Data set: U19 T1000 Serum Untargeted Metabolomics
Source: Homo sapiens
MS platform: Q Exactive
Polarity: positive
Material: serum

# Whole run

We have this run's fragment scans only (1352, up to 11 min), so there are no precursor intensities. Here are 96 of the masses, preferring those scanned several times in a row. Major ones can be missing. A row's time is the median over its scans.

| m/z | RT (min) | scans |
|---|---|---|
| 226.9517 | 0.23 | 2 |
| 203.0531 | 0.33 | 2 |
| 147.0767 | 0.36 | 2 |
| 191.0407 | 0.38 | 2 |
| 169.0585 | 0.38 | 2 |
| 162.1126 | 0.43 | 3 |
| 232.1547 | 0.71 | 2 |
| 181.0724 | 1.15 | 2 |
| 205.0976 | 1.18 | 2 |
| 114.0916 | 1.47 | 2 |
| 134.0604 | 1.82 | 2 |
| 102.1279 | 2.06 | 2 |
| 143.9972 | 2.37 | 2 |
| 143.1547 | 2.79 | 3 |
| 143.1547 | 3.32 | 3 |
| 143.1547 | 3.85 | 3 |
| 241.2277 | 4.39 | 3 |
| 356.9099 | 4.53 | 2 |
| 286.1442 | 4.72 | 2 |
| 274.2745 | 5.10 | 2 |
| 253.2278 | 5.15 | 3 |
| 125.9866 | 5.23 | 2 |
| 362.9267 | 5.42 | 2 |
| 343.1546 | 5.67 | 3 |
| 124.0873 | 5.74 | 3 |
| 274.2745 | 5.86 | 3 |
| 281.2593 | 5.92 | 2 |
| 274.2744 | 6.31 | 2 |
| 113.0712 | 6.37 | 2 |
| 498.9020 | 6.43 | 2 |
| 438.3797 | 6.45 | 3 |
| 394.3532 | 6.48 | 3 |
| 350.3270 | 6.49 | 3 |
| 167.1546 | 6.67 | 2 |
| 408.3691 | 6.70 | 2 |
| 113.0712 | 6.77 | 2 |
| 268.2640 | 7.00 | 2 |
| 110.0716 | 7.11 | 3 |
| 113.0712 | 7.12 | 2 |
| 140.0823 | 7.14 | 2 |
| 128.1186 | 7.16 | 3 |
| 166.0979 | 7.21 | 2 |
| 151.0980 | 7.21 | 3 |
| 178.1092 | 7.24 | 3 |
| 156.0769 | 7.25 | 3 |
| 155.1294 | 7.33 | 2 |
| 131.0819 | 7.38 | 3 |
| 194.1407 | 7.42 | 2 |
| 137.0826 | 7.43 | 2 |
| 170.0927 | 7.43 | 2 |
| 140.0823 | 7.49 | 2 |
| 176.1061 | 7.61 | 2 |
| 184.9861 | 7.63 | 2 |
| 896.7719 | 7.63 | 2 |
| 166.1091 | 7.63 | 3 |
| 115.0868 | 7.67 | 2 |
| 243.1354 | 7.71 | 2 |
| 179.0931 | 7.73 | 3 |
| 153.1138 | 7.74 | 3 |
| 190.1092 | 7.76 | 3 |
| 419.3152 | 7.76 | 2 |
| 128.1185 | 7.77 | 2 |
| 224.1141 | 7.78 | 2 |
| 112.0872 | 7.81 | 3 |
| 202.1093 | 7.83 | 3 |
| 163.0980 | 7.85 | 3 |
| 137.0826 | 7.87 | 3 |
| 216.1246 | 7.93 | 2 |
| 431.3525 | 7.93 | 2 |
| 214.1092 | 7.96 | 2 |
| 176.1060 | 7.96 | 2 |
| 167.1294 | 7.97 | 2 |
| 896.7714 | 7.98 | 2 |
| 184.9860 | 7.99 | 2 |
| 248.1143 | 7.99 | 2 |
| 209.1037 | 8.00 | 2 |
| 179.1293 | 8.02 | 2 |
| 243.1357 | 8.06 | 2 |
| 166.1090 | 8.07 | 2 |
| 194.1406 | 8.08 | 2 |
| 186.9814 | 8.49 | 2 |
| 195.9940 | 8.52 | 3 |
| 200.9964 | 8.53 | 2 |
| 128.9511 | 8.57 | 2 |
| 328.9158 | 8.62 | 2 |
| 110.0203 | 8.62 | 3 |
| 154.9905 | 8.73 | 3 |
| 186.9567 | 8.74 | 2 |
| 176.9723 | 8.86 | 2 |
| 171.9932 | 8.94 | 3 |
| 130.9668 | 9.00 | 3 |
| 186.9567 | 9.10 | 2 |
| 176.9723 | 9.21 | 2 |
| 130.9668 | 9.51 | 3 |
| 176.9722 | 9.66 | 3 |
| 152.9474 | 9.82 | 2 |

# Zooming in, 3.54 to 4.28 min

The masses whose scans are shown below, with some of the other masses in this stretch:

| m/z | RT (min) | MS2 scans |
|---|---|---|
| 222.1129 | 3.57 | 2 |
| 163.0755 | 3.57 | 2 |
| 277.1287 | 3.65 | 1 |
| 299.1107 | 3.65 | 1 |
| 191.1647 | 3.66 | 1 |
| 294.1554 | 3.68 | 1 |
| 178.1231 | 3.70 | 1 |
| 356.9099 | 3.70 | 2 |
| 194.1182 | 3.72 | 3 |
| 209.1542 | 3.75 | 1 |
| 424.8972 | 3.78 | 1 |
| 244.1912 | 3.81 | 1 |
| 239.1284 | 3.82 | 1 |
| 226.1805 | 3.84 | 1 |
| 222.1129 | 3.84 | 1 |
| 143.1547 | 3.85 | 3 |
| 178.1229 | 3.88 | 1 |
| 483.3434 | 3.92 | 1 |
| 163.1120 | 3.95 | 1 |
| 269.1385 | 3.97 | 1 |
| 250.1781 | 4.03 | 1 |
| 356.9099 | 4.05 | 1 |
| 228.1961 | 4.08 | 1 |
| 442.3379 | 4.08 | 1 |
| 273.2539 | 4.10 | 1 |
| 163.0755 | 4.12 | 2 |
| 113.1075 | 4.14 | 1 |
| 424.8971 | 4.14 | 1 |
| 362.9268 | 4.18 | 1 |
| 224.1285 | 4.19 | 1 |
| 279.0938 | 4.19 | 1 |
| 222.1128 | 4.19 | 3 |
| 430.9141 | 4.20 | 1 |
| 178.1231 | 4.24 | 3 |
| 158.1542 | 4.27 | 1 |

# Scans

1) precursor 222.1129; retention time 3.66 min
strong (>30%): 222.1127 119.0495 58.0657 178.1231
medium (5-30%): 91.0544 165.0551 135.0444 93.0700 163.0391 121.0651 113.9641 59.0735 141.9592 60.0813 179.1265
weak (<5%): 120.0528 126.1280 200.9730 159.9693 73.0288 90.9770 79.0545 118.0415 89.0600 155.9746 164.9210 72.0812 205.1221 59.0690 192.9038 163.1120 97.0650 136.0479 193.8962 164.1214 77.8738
The ion is C12H16NO3+. (p = 1.00).
Peak formulas, by exact mass: 58.0657 C3H8N+; 60.0813 C3H10N+; 73.0288 C3H5O2+; 79.0545 C6H7+; 91.0544 C7H7+; 93.0700 C7H9+; 119.0495 C8H7O+; 121.0651 C8H9O+; 135.0444 C8H7O2+; 163.0391 C9H7O3+; 165.0551 C9H9O3+; 178.1231 C11H16NO+; 222.1127 C12H16NO3+ precursor

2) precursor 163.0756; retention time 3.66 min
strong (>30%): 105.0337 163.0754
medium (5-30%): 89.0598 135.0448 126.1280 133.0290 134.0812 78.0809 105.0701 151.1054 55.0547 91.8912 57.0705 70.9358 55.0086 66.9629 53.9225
Likely formula C10H10O2 ([M+H]+, ion C10H11O2+). (p = 0.92).
Chance of each structure for C10H10O2 [M+H]+: CC=Cc1ccc(OC)c2c1O2 0.28; Benzoylacetone, CC(=O)CC(=O)c1ccccc1 0.24; 1-hexa-1,3,5-triynoxybutan-2-ol, C#CC#CC#COCC(O)CC 0.08; Allyl benzoate, C=CCOC(=O)c1ccccc1 0.07; other 0.33
Peak formulas, by exact mass: 55.0547 C4H7+; 105.0337 C7H5O+; 105.0701 C8H9+; 133.0290 C8H5O2+; 135.0448 C8H7O2+; 163.0754 C10H11O2+ precursor

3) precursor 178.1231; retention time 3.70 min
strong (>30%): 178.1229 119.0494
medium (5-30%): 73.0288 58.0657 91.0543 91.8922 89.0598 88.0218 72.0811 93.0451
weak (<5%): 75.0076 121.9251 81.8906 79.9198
The ion is C11H16NO+. (p = 1.00).
Chance of each structure for C11H16NO [M]+: trimethyl(phenacyl)azanium, C[N+](C)(C)CC(=O)c1ccccc1 0.26; (2-formylphenyl)methyl-trimethylazanium, C[N+](C)(C)Cc1ccccc1C=O 0.20; (3-formylphenyl)methyl-trimethylazanium, C[N+](C)(C)Cc1cccc(C=O)c1 0.13; [(E)-2-(4-hydroxyphenyl)ethenyl]-trimethylazanium, C[N+](C)(C)C=Cc1ccc(O)cc1 0.12; (4-formylphenyl)methyl-trimethylazanium, C[N+](C)(C)Cc1ccc(C=O)cc1 0.05; other 0.24
Peak formulas, by exact mass: 58.0657 C3H8N+; 72.0811 C4H10N+; 91.0543 C7H7+; 119.0494 C8H7O+; 178.1229 C11H16NO+ precursor

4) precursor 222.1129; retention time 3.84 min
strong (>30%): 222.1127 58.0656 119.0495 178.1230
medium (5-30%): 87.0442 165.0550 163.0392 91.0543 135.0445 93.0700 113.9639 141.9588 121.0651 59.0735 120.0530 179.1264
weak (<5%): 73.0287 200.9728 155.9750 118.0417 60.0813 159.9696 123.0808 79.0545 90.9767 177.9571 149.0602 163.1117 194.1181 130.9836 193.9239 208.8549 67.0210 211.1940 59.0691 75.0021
The ion is C12H16NO3+. (p = 1.00).
Peak formulas, by exact mass: 58.0656 C3H8N+; 60.0813 C3H10N+; 73.0287 C3H5O2+; 79.0545 C6H7+; 87.0442 C4H7O2+; 91.0543 C7H7+; 93.0700 C7H9+; 119.0495 C8H7O+; 121.0651 C8H9O+; 123.0808 C8H11O+; 135.0445 C8H7O2+; 163.0392 C9H7O3+; 165.0550 C9H9O3+; 178.1230 C11H16NO+; 222.1127 C12H16NO3+ precursor

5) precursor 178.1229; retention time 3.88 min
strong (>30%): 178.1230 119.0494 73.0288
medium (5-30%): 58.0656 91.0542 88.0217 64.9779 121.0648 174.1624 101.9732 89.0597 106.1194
The ion is C11H16NO+. (p = 1.00).
Chance of each structure for C11H16NO [M]+: trimethyl(phenacyl)azanium, C[N+](C)(C)CC(=O)c1ccccc1 0.22; (2-formylphenyl)methyl-trimethylazanium, C[N+](C)(C)Cc1ccccc1C=O 0.14; (3-formylphenyl)methyl-trimethylazanium, C[N+](C)(C)Cc1cccc(C=O)c1 0.10; (4-formylphenyl)methyl-trimethylazanium, C[N+](C)(C)Cc1ccc(C=O)cc1 0.03; other 0.51
Peak formulas, by exact mass: 58.0656 C3H8N+; 91.0542 C7H7+; 119.0494 C8H7O+; 121.0648 C8H9O+; 178.1230 C11H16NO+ precursor

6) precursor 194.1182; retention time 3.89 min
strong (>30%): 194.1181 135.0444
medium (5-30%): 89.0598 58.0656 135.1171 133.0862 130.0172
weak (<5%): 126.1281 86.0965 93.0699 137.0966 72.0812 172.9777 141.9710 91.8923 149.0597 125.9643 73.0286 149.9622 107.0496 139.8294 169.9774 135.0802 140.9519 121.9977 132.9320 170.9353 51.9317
The ion is C11H16NO2+. (p = 0.99).
Chance of each structure: (3-carboxyphenyl)methyl-trimethylazanium, C[N+](C)(C)Cc1cccc(C(=O)O)c1 as [M]+ 0.22; (4-carboxyphenyl)methyl-trimethylazanium, C[N+](C)(C)Cc1ccc(C(=O)O)cc1 as [M]+ 0.17; 1,3-Benzodioxolylbutanamine, CCC(N)Cc1ccc2c(c1)OCO2 as [M+H]+ 0.11; C[N+](C)(C)CC(=O)c1ccc(O)cc1 as [M]+ (in silico) 0.03; other 0.47
Peak formulas, by exact mass: 58.0656 C3H8N+; 72.0812 C4H10N+; 73.0286 C3H5O2+; 86.0965 C5H12N+; 93.0699 C7H9+; 107.0496 C7H7O+; 135.0444 C8H7O2+; 135.1171 C10H15+; 137.0966 C9H13O+; 149.0597 C9H9O2+; 194.1181 C11H16NO2+ precursor

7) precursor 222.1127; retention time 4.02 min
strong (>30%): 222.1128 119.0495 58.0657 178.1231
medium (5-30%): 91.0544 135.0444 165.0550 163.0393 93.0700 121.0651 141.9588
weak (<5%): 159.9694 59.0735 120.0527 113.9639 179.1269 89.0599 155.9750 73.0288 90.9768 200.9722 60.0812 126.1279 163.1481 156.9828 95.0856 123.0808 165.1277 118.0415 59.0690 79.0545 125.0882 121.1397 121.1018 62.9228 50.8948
The ion is C12H16NO3+. (p = 1.00).
Peak formulas, by exact mass: 58.0657 C3H8N+; 60.0812 C3H10N+; 73.0288 C3H5O2+; 91.0544 C7H7+; 93.0700 C7H9+; 119.0495 C8H7O+; 121.0651 C8H9O+; 135.0444 C8H7O2+; 163.0393 C9H7O3+; 165.0550 C9H9O3+; 178.1231 C11H16NO+; 222.1128 C12H16NO3+ precursor

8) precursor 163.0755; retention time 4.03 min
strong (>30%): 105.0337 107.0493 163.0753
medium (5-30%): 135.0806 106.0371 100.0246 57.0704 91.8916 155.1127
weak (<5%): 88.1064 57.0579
The ion is C10H11O2+. (p = 1.00).
Chance of each structure for C10H10O2 [M+H]+: Allyl benzoate, C=CCOC(=O)c1ccccc1 0.40; 1-phenylbutane-1,2-dione, CCC(=O)C(=O)c1ccccc1 0.11; other 0.49
Peak formulas, by exact mass: 105.0337 C7H5O+; 107.0493 C7H7O+; 135.0806 C9H11O+; 163.0753 C10H11O2+ precursor

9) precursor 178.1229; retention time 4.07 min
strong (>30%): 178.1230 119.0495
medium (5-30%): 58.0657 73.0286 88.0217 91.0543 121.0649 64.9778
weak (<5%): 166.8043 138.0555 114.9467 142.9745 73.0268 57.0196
The ion is C11H16NO+. (p = 1.00).
Chance of each structure for C11H16NO [M]+: trimethyl(phenacyl)azanium, C[N+](C)(C)CC(=O)c1ccccc1 0.26; (2-formylphenyl)methyl-trimethylazanium, C[N+](C)(C)Cc1ccccc1C=O 0.20; (3-formylphenyl)methyl-trimethylazanium, C[N+](C)(C)Cc1cccc(C=O)c1 0.13; [(E)-2-(4-hydroxyphenyl)ethenyl]-trimethylazanium, C[N+](C)(C)C=Cc1ccc(O)cc1 0.12; (4-formylphenyl)methyl-trimethylazanium, C[N+](C)(C)Cc1ccc(C=O)cc1 0.05; other 0.24
Peak formulas, by exact mass: 58.0657 C3H8N+; 91.0543 C7H7+; 119.0495 C8H7O+; 121.0649 C8H9O+; 178.1230 C11H16NO+ precursor

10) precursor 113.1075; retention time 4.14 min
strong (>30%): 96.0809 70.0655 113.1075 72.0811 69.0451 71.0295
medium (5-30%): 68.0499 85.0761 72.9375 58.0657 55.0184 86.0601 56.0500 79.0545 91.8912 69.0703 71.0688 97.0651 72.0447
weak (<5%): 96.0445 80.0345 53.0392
The ion is C6H13N2+. (p = 1.00).
Peak formulas, by exact mass: 53.0392 C4H5+; 56.0500 C3H6N+; 58.0657 C3H8N+; 68.0499 C4H6N+; 69.0451 C3H5N2+; 69.0703 C5H9+; 70.0655 C4H8N+; 72.0811 C4H10N+; 85.0761 C4H9N2+; 96.0809 C6H10N+; 113.1075 C6H13N2+ precursor

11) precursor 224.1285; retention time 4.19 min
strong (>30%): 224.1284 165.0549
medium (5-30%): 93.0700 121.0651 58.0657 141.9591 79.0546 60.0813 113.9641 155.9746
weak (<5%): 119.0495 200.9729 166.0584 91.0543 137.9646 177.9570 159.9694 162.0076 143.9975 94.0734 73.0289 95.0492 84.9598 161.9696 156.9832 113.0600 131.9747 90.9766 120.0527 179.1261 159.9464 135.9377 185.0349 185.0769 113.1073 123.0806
The ion is C12H18NO3+. (p = 1.00).
Peak formulas, by exact mass: 58.0657 C3H8N+; 60.0813 C3H10N+; 73.0289 C3H5O2+; 79.0546 C6H7+; 91.0543 C7H7+; 93.0700 C7H9+; 95.0492 C6H7O+; 119.0495 C8H7O+; 121.0651 C8H9O+; 165.0549 C9H9O3+; 224.1284 C12H18NO3+ precursor

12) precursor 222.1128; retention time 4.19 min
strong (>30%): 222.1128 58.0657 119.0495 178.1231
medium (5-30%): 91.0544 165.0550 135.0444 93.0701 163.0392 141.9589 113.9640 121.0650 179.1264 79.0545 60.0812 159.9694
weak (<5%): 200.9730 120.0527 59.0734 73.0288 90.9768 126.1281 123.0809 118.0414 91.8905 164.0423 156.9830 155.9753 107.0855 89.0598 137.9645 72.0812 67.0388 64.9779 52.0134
The ion is C12H16NO3+. (p = 1.00).
Peak formulas, by exact mass: 58.0657 C3H8N+; 60.0812 C3H10N+; 73.0288 C3H5O2+; 79.0545 C6H7+; 91.0544 C7H7+; 93.0701 C7H9+; 119.0495 C8H7O+; 121.0650 C8H9O+; 135.0444 C8H7O2+; 163.0392 C9H7O3+; 165.0550 C9H9O3+; 178.1231 C11H16NO+; 222.1128 C12H16NO3+ precursor

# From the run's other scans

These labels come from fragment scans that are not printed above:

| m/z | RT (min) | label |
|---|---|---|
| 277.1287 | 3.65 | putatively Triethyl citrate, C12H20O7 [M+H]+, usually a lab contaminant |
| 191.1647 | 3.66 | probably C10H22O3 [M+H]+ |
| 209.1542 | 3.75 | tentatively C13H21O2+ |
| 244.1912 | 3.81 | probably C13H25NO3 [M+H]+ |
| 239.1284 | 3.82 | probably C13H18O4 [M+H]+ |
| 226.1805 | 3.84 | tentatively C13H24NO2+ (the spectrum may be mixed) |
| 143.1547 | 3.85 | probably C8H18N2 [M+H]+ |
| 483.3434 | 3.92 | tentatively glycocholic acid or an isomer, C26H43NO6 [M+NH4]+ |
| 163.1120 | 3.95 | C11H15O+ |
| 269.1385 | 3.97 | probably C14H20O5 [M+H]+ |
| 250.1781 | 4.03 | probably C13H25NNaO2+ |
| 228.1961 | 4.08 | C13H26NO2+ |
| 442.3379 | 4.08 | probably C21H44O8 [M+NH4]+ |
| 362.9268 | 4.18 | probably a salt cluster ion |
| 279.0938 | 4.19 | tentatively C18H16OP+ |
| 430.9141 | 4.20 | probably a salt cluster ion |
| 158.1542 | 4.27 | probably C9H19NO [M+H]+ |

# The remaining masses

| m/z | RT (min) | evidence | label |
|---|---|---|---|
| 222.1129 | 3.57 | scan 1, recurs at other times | C12H16NO3+ (perhaps background, or a peak's tail) |
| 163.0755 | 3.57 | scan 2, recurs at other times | probably C10H10O2 [M+H]+ (perhaps background, or a peak's tail) |
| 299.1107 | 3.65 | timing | probably [M+Na]+ of the molecule that gives 277.1287 (putatively Triethyl citrate), usually a lab contaminant |
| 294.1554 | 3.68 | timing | probably [M+NH4]+ of the molecule that gives 277.1287 (putatively Triethyl citrate), usually a lab contaminant |
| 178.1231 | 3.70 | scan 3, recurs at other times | C11H16NO+ (perhaps background, or a peak's tail) |
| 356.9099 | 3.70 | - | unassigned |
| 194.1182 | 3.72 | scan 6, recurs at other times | C11H16NO2+ (perhaps background, or a peak's tail) |
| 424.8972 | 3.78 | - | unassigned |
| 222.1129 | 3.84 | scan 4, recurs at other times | C12H16NO3+ (perhaps background, or a peak's tail) |
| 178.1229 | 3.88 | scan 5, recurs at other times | C11H16NO+ (perhaps background, or a peak's tail) |
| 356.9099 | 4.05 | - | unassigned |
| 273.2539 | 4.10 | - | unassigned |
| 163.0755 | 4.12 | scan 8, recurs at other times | C10H11O2+ (perhaps background, or a peak's tail) |
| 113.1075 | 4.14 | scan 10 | C6H13N2+ |
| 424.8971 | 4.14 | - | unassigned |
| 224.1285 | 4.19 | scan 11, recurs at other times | C12H18NO3+ (perhaps background, or a peak's tail) |
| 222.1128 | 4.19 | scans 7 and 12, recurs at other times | C12H16NO3+ (perhaps background, or a peak's tail) |
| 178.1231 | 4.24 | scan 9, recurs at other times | C11H16NO+ (perhaps background, or a peak's tail) |

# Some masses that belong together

- At 3.65 min, 3 masses probably come from one molecule, putatively Triethyl citrate (C12H20O7), usually a lab contaminant: 277.1287 [M+H]+, 299.1107 [M+Na]+ and 294.1554 [M+NH4]+.